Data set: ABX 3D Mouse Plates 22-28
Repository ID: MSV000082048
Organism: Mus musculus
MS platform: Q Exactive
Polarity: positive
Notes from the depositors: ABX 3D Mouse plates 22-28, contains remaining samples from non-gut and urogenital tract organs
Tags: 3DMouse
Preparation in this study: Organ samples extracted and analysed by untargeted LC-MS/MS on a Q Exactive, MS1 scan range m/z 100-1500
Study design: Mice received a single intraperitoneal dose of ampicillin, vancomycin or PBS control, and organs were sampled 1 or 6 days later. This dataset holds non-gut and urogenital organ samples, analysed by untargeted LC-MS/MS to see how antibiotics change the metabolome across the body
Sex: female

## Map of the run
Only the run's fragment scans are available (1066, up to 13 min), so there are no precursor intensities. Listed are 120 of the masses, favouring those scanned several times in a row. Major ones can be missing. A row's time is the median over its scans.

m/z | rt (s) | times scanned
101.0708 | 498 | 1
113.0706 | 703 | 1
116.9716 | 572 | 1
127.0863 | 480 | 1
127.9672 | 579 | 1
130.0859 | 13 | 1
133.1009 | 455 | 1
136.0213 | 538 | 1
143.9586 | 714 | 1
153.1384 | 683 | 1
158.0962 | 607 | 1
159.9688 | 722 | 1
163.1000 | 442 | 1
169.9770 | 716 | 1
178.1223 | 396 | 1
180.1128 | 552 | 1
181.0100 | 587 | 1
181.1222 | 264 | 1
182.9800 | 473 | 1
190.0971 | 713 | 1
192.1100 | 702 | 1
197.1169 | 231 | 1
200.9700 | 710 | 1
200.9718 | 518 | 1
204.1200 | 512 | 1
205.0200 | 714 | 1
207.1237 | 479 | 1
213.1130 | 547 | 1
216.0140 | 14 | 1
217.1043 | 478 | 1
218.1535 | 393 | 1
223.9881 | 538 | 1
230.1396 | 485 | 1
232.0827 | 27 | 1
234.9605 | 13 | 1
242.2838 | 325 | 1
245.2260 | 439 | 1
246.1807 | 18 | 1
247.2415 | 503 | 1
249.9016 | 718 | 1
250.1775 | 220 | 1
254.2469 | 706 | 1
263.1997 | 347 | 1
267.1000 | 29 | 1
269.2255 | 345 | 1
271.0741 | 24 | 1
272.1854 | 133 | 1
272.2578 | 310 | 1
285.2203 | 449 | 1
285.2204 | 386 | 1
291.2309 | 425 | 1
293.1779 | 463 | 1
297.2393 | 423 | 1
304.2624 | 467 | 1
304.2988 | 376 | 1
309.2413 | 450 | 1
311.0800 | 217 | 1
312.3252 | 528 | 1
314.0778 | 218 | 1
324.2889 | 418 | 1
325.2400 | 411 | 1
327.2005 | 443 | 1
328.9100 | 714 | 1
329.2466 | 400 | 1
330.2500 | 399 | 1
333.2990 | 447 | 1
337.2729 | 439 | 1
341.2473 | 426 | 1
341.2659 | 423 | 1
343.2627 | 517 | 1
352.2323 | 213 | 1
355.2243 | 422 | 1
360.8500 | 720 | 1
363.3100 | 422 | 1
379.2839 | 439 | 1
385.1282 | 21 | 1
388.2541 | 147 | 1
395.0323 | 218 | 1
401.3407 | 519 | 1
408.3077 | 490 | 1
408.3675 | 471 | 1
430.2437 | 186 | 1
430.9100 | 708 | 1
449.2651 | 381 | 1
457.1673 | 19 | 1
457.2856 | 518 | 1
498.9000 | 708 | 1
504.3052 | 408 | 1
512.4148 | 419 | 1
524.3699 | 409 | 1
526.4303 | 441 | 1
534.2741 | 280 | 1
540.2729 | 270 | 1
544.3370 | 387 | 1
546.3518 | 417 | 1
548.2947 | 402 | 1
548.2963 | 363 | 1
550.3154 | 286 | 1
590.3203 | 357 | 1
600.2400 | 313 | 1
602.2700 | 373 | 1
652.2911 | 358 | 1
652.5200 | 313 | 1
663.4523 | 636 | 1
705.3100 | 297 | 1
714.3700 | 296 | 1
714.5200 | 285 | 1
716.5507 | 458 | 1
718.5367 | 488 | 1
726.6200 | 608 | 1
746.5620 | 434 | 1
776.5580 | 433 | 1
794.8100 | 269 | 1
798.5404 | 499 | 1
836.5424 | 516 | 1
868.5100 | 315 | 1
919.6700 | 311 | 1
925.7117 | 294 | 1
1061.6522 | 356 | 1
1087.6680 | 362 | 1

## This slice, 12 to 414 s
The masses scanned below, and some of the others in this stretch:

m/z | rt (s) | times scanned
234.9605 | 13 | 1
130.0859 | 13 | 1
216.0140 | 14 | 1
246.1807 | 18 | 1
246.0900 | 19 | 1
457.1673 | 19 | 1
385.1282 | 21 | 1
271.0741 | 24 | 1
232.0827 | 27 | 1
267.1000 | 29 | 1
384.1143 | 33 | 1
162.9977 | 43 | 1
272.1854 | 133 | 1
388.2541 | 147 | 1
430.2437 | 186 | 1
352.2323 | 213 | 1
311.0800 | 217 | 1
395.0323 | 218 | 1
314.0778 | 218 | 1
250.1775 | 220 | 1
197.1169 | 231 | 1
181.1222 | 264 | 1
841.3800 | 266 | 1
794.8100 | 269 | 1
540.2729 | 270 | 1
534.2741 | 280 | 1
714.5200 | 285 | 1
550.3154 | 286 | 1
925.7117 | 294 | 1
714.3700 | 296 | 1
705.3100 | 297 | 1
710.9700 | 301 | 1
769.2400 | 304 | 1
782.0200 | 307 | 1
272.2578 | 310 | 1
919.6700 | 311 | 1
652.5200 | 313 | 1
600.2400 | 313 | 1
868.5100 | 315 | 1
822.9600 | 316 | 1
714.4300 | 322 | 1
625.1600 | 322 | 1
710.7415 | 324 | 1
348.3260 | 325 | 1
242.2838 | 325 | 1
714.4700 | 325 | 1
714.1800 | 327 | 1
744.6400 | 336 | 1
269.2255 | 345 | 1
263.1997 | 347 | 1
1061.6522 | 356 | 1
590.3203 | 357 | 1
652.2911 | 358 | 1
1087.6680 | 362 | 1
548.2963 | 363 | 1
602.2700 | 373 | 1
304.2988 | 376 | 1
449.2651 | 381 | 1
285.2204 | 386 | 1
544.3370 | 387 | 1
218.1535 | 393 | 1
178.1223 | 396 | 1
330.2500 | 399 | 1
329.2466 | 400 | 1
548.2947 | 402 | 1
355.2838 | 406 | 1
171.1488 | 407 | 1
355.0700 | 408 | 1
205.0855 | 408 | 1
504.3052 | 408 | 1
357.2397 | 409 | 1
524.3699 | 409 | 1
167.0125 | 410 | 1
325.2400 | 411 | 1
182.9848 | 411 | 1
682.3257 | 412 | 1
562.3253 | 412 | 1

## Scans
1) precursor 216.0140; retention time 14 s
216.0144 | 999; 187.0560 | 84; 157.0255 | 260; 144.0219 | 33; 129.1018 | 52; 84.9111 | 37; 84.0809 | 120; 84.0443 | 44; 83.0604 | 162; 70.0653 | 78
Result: Tentative composition C6H8KN3NaO2+. Another ion of the same compound would help confirm this.

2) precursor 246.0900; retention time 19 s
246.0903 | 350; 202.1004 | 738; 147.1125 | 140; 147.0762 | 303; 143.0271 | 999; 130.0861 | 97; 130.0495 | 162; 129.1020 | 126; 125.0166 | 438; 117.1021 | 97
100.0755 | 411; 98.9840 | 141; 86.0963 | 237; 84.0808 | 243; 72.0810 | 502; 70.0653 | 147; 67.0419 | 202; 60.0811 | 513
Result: Tentative composition C9H16N3O3S+. Confidence 0.84.
Peak formulas, by exact mass: 60.0811 C3H10N+ | 70.0653 C4H8N+ | 72.0810 C4H10N+ | 84.0808 C5H10N+ | 86.0963 C5H12N+ | 100.0755 C5H10NO+ | 117.1021 C5H13N2O+ | 125.0166 C5H5N2S+ | 129.1020 C6H13N2O+ | 130.0495 C5H8NO3+ | 130.0861 C6H12NO2+ | 143.0271 C5H7N2OS+ | 147.0762 C5H11N2O3+ (loss of C4H5NS) | 147.1125 C6H15N2O2+ (loss of C3HNOS) | 202.1004 C8H16N3OS+ (loss of CO2) | 246.0903 C9H16N3O3S+ (precursor)

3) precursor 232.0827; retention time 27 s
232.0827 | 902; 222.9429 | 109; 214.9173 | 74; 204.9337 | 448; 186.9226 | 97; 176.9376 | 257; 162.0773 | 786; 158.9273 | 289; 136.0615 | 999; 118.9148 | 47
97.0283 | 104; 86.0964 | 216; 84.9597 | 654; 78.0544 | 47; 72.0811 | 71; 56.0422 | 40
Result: The ion is C10H10N5O2+. A better scan would help confirm this.

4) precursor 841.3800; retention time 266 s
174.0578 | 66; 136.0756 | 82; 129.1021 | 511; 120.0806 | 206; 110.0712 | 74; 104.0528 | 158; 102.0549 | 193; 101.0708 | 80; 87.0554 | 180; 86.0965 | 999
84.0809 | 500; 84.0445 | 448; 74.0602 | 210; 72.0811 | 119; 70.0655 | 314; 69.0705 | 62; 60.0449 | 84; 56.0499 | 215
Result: By mass alone: 136.0756 C8H10NO+, 129.1021 C6H13N2O+, 120.0806 C8H10N+, 110.0712 C5H8N3+, 102.0549 C4H8NO2+, 101.0708 C4H9N2O+, 87.0554 C3H7N2O+, 86.0965 C5H12N+, 84.0809 C5H10N+, 84.0445 C4H6NO+, 74.0602 C3H8NO+, 72.0811 C4H10N+, 70.0655 C4H8N+, 69.0705 C5H9+, 60.0449 C2H6NO+, 56.0499 C3H6N+. Commonly read as 120.0806 (phenylalanine immonium), 86.0965 (leucine or isoleucine immonium), 84.0809 (lysine or pipecolate immonium), though other structures fit. No confident formula. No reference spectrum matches.

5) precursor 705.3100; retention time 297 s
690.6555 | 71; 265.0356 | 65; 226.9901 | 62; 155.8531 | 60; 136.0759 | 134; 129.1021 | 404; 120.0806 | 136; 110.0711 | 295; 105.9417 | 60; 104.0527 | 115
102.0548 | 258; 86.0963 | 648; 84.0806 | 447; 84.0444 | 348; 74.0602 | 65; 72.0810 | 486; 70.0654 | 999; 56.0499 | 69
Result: By mass alone: 136.0759 C8H10NO+, 129.1021 C6H13N2O+, 120.0806 C8H10N+, 110.0711 C5H8N3+, 102.0548 C4H8NO2+, 86.0963 C5H12N+, 84.0806 C5H10N+, 84.0444 C4H6NO+, 74.0602 C3H8NO+, 72.0810 C4H10N+, 70.0654 C4H8N+, 56.0499 C3H6N+. Commonly read as 110.0711 (histidine immonium), 86.0963 (leucine or isoleucine immonium), 84.0806 (lysine or pipecolate immonium), though other structures fit. Tentative formulas, best first: C38H49N4O5S2+, score 0.09. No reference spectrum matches.

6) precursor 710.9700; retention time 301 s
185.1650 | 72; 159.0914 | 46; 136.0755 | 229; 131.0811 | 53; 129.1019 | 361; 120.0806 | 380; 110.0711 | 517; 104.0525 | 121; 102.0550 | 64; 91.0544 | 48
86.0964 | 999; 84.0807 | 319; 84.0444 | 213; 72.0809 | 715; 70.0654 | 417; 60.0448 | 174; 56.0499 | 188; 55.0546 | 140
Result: By mass alone: 136.0755 C8H10NO+, 131.0811 C5H11N2O2+, 129.1019 C6H13N2O+, 120.0806 C8H10N+, 110.0711 C5H8N3+, 102.0550 C4H8NO2+, 86.0964 C5H12N+, 84.0807 C5H10N+, 84.0444 C4H6NO+, 72.0809 C4H10N+, 70.0654 C4H8N+, 60.0448 C2H6NO+, 56.0499 C3H6N+, 55.0546 C4H7+. Commonly read as 136.0755 (tyrosine immonium), 120.0806 (phenylalanine immonium), 110.0711 (histidine immonium), though other structures fit. No confident formula. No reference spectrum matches.

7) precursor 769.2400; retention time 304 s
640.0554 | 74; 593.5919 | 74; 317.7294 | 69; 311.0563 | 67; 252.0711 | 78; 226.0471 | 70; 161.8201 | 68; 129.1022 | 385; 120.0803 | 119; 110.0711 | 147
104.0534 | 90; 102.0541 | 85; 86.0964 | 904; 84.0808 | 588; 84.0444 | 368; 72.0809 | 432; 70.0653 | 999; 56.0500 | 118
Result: By mass alone: 129.1022 C6H13N2O+, 120.0803 C8H10N+, 110.0711 C5H8N3+, 86.0964 C5H12N+, 84.0808 C5H10N+, 84.0444 C4H6NO+, 72.0809 C4H10N+, 70.0653 C4H8N+, 56.0500 C3H6N+. Commonly read as 86.0964 (leucine or isoleucine immonium), 84.0808 (lysine or pipecolate immonium), 84.0444 (glutamate or glutamine fragment), though other structures fit. No confident formula. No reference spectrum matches.

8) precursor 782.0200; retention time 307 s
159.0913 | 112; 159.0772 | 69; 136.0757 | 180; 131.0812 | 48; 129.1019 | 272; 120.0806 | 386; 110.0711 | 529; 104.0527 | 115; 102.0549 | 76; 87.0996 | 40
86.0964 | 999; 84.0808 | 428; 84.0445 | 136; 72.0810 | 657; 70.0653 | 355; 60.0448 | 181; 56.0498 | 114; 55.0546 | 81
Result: By mass alone: 159.0913 C10H11N2+, 136.0757 C8H10NO+, 129.1019 C6H13N2O+, 120.0806 C8H10N+, 110.0711 C5H8N3+, 102.0549 C4H8NO2+, 86.0964 C5H12N+, 84.0808 C5H10N+, 84.0445 C4H6NO+, 72.0810 C4H10N+, 70.0653 C4H8N+, 60.0448 C2H6NO+, 56.0498 C3H6N+, 55.0546 C4H7+. Commonly read as 136.0757 (tyrosine immonium), 120.0806 (phenylalanine immonium), 110.0711 (histidine immonium), though other structures fit. No confident formula. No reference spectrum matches.

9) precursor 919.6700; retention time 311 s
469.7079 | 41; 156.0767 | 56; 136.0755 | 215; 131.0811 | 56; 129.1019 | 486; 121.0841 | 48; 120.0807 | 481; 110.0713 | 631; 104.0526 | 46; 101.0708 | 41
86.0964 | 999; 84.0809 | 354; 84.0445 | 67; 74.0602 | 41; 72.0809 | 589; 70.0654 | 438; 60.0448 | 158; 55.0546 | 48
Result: By mass alone: 156.0767 C6H10N3O2+, 136.0755 C8H10NO+, 131.0811 C5H11N2O2+, 129.1019 C6H13N2O+, 120.0807 C8H10N+, 110.0713 C5H8N3+, 86.0964 C5H12N+, 84.0809 C5H10N+, 84.0445 C4H6NO+, 72.0809 C4H10N+, 70.0654 C4H8N+, 60.0448 C2H6NO+. Commonly read as 136.0755 (tyrosine immonium), 120.0807 (phenylalanine immonium), 110.0713 (histidine immonium), though other structures fit. No confident formula. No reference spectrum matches.

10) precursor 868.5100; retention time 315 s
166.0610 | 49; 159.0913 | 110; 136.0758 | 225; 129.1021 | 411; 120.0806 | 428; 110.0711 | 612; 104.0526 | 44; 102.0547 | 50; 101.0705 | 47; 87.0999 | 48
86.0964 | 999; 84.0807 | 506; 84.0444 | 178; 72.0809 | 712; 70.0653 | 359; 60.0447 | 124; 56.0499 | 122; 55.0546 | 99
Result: By mass alone: 159.0913 C10H11N2+, 136.0758 C8H10NO+, 129.1021 C6H13N2O+, 120.0806 C8H10N+, 110.0711 C5H8N3+, 102.0547 C4H8NO2+, 86.0964 C5H12N+, 84.0807 C5H10N+, 84.0444 C4H6NO+, 72.0809 C4H10N+, 70.0653 C4H8N+, 60.0447 C2H6NO+, 56.0499 C3H6N+, 55.0546 C4H7+. Commonly read as 136.0758 (tyrosine immonium), 120.0806 (phenylalanine immonium), 110.0711 (histidine immonium), though other structures fit. No confident formula. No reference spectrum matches.

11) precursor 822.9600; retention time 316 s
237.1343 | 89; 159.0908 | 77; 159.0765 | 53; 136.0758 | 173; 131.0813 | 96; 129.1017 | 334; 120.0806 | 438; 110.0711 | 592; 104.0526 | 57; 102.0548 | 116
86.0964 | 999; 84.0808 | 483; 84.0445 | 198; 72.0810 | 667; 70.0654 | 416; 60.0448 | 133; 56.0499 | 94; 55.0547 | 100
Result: By mass alone: 159.0765 C6H11N2O3+, 136.0758 C8H10NO+, 131.0813 C5H11N2O2+, 120.0806 C8H10N+, 110.0711 C5H8N3+, 102.0548 C4H8NO2+, 86.0964 C5H12N+, 84.0808 C5H10N+, 84.0445 C4H6NO+, 72.0810 C4H10N+, 70.0654 C4H8N+, 60.0448 C2H6NO+, 56.0499 C3H6N+, 55.0547 C4H7+. Commonly read as 136.0758 (tyrosine immonium), 120.0806 (phenylalanine immonium), 110.0711 (histidine immonium), though other structures fit. No confident formula. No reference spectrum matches.

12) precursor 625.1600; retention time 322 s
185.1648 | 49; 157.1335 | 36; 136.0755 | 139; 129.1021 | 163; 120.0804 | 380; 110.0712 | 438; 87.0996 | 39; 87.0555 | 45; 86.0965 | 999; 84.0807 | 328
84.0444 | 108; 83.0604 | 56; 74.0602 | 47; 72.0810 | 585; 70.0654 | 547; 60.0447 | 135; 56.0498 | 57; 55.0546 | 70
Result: By mass alone: 136.0755 C8H10NO+, 129.1021 C6H13N2O+, 120.0804 C8H10N+, 110.0712 C5H8N3+, 86.0965 C5H12N+, 84.0807 C5H10N+, 84.0444 C4H6NO+, 83.0604 C4H7N2+, 72.0810 C4H10N+, 70.0654 C4H8N+, 60.0447 C2H6NO+, 56.0498 C3H6N+, 55.0546 C4H7+. Commonly read as 120.0804 (phenylalanine immonium), 110.0712 (histidine immonium), 86.0965 (leucine or isoleucine immonium), though other structures fit. No confident formula. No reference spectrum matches.

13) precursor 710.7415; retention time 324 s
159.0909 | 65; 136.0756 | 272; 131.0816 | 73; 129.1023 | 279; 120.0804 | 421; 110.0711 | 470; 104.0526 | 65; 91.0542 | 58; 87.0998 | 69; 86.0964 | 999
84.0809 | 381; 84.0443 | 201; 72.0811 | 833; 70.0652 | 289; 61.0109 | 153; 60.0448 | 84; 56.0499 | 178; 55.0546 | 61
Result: By mass alone: 159.0909 C10H11N2+, 136.0756 C8H10NO+, 131.0816 C5H11N2O2+, 129.1023 C6H13N2O+, 120.0804 C8H10N+, 110.0711 C5H8N3+, 91.0542 C7H7+, 86.0964 C5H12N+, 84.0809 C5H10N+, 84.0443 C4H6NO+, 72.0811 C4H10N+, 70.0652 C4H8N+, 60.0448 C2H6NO+, 56.0499 C3H6N+, 55.0546 C4H7+. Commonly read as 136.0756 (tyrosine immonium), 120.0804 (phenylalanine immonium), 110.0711 (histidine immonium), though other structures fit. No confident formula. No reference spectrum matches.

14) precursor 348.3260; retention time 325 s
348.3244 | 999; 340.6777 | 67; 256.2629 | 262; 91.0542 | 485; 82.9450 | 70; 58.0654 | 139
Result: Ion C23H42NO+, likely [M]+ of C23H42NO; structure open. Confidence 0.87. Class: Benzene and substituted derivatives.
Peak formulas, by exact mass: 58.0654 C3H8N+ | 91.0542 C7H7+ | 256.2629 C16H34NO+ (loss of C7H8) | 348.3244 C23H42NO+ (precursor)
Candidates for C23H42NO [M]+, with the chance of each: CCCCCCCCCCCCC(O)C[N+](C)(C)Cc1ccccc1 (in silico) (0.16) | other (0.84)

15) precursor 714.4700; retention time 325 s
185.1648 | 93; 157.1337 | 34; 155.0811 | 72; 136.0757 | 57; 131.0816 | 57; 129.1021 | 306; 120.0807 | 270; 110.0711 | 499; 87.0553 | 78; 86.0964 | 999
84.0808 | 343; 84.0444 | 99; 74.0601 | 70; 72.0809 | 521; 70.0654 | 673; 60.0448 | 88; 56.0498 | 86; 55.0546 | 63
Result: By mass alone: 155.0811 C7H11N2O2+, 136.0757 C8H10NO+, 131.0816 C5H11N2O2+, 129.1021 C6H13N2O+, 120.0807 C8H10N+, 110.0711 C5H8N3+, 87.0553 C3H7N2O+, 86.0964 C5H12N+, 84.0808 C5H10N+, 84.0444 C4H6NO+, 74.0601 C3H8NO+, 72.0809 C4H10N+, 70.0654 C4H8N+, 60.0448 C2H6NO+, 56.0498 C3H6N+, 55.0546 C4H7+. Commonly read as 120.0807 (phenylalanine immonium), 110.0711 (histidine immonium), 86.0964 (leucine or isoleucine immonium), though other structures fit. No confident formula. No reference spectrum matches.

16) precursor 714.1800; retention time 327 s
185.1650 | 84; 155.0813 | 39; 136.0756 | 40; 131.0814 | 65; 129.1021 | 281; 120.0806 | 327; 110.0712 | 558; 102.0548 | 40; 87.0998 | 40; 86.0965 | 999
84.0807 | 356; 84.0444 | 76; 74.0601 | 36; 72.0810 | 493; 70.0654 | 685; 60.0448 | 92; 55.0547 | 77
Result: By mass alone: 131.0814 C5H11N2O2+, 129.1021 C6H13N2O+, 120.0806 C8H10N+, 110.0712 C5H8N3+, 86.0965 C5H12N+, 84.0807 C5H10N+, 84.0444 C4H6NO+, 72.0810 C4H10N+, 70.0654 C4H8N+, 60.0448 C2H6NO+, 55.0547 C4H7+. Commonly read as 120.0806 (phenylalanine immonium), 110.0712 (histidine immonium), 86.0965 (leucine or isoleucine immonium), though other structures fit. No confident formula. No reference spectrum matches.

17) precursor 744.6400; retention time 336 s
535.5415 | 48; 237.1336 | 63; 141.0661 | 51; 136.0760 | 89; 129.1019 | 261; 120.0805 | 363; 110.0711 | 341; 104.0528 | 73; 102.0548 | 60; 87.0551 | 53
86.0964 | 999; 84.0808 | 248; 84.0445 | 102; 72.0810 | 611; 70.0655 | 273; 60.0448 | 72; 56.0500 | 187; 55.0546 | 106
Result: By mass alone: 141.0661 C6H9N2O2+, 136.0760 C8H10NO+, 129.1019 C6H13N2O+, 120.0805 C8H10N+, 110.0711 C5H8N3+, 102.0548 C4H8NO2+, 87.0551 C3H7N2O+, 86.0964 C5H12N+, 84.0808 C5H10N+, 84.0445 C4H6NO+, 72.0810 C4H10N+, 70.0655 C4H8N+, 60.0448 C2H6NO+, 56.0500 C3H6N+, 55.0546 C4H7+. Commonly read as 120.0805 (phenylalanine immonium), 110.0711 (histidine immonium), 86.0964 (leucine or isoleucine immonium), though other structures fit. No confident formula. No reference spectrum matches.

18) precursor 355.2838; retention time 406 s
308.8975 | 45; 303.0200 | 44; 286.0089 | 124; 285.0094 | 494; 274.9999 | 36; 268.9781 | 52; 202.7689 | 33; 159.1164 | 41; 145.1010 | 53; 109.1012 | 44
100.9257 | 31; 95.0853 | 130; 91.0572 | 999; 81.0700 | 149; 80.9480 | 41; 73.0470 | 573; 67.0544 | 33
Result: Reads as siloxane background ion. Confidence 0.95.

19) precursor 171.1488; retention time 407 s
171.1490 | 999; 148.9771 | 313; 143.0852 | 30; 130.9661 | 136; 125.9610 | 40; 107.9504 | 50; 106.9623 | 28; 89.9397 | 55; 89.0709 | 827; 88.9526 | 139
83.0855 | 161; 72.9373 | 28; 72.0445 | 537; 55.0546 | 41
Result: Ion C9H19N2O+, likely [M+H]+ of C9H18N2O; structure open. Confidence 0.87.
Peak formulas, by exact mass: 55.0546 C4H7+ | 72.0445 C3H6NO+ (loss of C6H13N) | 83.0855 C6H11+ (loss of C3H8N2O) | 89.0709 C3H9N2O+ (loss of C6H10) | 171.1490 C9H19N2O+ (precursor)
Candidates for C9H18N2O [M+H]+, with the chance of each: 3-Cyclohexyl-1,1-dimethylurea, CN(C)C(=O)NC1CCCCC1 (0.49) | other (0.51)

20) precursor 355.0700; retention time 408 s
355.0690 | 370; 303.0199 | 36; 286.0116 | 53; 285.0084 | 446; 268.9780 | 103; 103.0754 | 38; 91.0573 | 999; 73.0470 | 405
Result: Reads as siloxane background ion. Confidence 0.95.

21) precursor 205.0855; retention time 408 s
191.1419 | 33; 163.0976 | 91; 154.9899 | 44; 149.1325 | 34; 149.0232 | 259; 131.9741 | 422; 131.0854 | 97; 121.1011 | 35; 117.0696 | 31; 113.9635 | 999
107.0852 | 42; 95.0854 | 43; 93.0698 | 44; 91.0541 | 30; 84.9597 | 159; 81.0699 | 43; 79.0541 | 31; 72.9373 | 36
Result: The ion is C12H13O3+. Some main peaks are unassigned, so the spectrum may be mixed.

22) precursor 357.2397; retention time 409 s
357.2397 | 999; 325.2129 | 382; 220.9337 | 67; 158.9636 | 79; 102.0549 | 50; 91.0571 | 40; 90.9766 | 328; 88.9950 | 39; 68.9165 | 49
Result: Tentative composition C21H34NaO3+. A better scan would help confirm this.

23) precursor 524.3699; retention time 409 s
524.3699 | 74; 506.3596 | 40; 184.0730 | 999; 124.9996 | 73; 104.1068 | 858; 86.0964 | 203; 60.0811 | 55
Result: lysophosphatidylcholine; LPC 18:0; C26H54NO7P; [M+H]+.
Peak formulas, by exact mass: 60.0811 C3H10N+ | 86.0964 C5H12N+ | 104.1068 C5H14NO+ | 124.9996 C2H6O4P+ | 184.0730 C5H15NO4P+ | 506.3596 C26H53NO6P+ (loss of H2O) | 524.3699 C26H55NO7P+ (precursor)

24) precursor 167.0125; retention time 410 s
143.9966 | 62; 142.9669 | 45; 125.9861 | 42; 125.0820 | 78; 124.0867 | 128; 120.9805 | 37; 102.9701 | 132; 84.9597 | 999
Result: Reads as inorganic or metal-containing ion. Confidence 0.80.

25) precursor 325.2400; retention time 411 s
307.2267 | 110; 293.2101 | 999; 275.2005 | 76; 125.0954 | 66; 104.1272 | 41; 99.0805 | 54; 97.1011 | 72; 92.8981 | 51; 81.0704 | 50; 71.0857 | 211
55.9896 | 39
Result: By mass alone: 99.0805 C6H11O+, 97.1011 C7H13+, 71.0857 C5H11+. No confident formula. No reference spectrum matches.

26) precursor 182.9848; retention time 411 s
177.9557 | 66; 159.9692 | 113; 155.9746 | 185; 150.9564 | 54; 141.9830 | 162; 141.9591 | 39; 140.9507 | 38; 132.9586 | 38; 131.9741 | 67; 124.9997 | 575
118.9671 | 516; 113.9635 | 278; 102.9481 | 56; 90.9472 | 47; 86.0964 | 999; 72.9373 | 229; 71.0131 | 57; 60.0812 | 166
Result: Reads as inorganic or metal-containing ion. Confidence 0.80.

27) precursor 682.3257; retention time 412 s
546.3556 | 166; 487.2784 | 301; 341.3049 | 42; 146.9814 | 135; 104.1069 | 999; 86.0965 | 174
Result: By mass alone: 104.1069 C5H14NO+, 86.0965 C5H12N+. Commonly read as 104.1069 (choline), 86.0965 (leucine or isoleucine immonium), though other structures fit. No confident formula. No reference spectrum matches.

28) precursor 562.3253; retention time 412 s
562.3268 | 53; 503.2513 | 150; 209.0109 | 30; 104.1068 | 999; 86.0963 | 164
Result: Comes out with scan 23, and together they fit one molecule, C26H54NO7P, as [M+H]+ there and [M+K]+ here. A weak lead: LPC 18:0, C26H54NO7P, [M+K]+. Confidence 0.56.
Peak formulas, by exact mass: 86.0963 C5H12N+ | 104.1068 C5H14NO+ | 503.2513 C23H45KO7P+ (loss of C3H9N) | 562.3268 C26H54KNO7P+ (precursor)

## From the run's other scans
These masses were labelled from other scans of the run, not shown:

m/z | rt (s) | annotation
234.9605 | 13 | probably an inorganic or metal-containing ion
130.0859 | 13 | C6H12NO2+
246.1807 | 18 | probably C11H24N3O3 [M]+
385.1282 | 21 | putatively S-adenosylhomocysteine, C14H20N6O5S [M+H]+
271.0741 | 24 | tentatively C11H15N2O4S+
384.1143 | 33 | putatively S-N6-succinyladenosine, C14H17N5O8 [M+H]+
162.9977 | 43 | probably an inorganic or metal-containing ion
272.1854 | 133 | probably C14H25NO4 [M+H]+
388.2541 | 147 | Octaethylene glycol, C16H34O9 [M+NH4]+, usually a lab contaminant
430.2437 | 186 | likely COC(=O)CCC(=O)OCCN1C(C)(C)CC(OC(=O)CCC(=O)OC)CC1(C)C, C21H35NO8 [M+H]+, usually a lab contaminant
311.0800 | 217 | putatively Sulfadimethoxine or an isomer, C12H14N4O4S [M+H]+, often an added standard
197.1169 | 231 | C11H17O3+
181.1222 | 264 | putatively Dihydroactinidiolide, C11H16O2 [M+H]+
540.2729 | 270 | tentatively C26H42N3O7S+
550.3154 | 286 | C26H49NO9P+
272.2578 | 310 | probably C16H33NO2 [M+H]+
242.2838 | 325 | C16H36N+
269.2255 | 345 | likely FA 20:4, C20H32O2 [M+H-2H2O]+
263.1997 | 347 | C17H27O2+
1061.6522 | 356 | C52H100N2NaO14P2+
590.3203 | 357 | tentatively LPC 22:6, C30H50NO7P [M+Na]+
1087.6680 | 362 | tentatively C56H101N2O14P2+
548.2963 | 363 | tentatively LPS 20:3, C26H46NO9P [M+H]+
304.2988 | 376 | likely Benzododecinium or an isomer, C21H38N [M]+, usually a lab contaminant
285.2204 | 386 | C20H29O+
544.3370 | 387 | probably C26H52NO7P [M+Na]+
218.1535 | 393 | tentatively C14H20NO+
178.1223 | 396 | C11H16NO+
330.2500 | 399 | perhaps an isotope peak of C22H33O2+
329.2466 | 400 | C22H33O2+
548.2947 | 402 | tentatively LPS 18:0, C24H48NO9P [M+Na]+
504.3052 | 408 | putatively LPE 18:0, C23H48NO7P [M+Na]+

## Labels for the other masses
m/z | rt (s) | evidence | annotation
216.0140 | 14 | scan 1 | tentatively C6H8KN3NaO2+
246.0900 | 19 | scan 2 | tentatively C9H16N3O3S+
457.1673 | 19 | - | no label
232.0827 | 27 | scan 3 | probably C10H10N5O2+
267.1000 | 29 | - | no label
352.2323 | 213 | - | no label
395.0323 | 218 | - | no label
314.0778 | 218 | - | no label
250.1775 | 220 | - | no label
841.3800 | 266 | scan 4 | no label
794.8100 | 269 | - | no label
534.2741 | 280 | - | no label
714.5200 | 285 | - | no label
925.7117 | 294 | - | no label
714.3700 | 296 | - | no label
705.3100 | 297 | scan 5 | no label
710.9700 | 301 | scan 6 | no label
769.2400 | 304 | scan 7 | no label
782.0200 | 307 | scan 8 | no label
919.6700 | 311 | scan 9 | no label
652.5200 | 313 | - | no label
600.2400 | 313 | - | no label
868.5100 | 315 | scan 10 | no label
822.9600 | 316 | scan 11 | no label
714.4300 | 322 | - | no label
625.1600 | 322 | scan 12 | no label
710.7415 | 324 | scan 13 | no label
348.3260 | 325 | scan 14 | probably C23H42NO [M]+
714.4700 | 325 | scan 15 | no label
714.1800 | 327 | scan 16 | no label
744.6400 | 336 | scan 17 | no label
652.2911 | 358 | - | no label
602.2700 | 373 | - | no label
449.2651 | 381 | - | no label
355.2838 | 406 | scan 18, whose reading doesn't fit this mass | no label
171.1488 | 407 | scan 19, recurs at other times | probably C9H18N2O [M+H]+ (perhaps background, or a peak's tail)
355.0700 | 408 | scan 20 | probably a siloxane background ion
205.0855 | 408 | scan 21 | probably C12H13O3+ (the spectrum may be mixed)
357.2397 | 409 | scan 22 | tentatively C21H34NaO3+
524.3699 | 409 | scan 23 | LPC 18:0, C26H54NO7P [M+H]+
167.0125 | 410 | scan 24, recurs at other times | probably an inorganic or metal-containing ion (perhaps background, or a peak's tail)
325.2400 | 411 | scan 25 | no label
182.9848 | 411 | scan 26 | probably an inorganic or metal-containing ion
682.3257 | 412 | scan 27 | no label
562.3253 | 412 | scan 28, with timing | probably [M+K]+ of the molecule that gives 524.3699 (LPC 18:0)

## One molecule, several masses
- At 409 s, 2 masses probably come from one molecule, LPC 18:0 (C26H54NO7P): 524.3699 [M+H]+ and 562.3253 [M+K]+.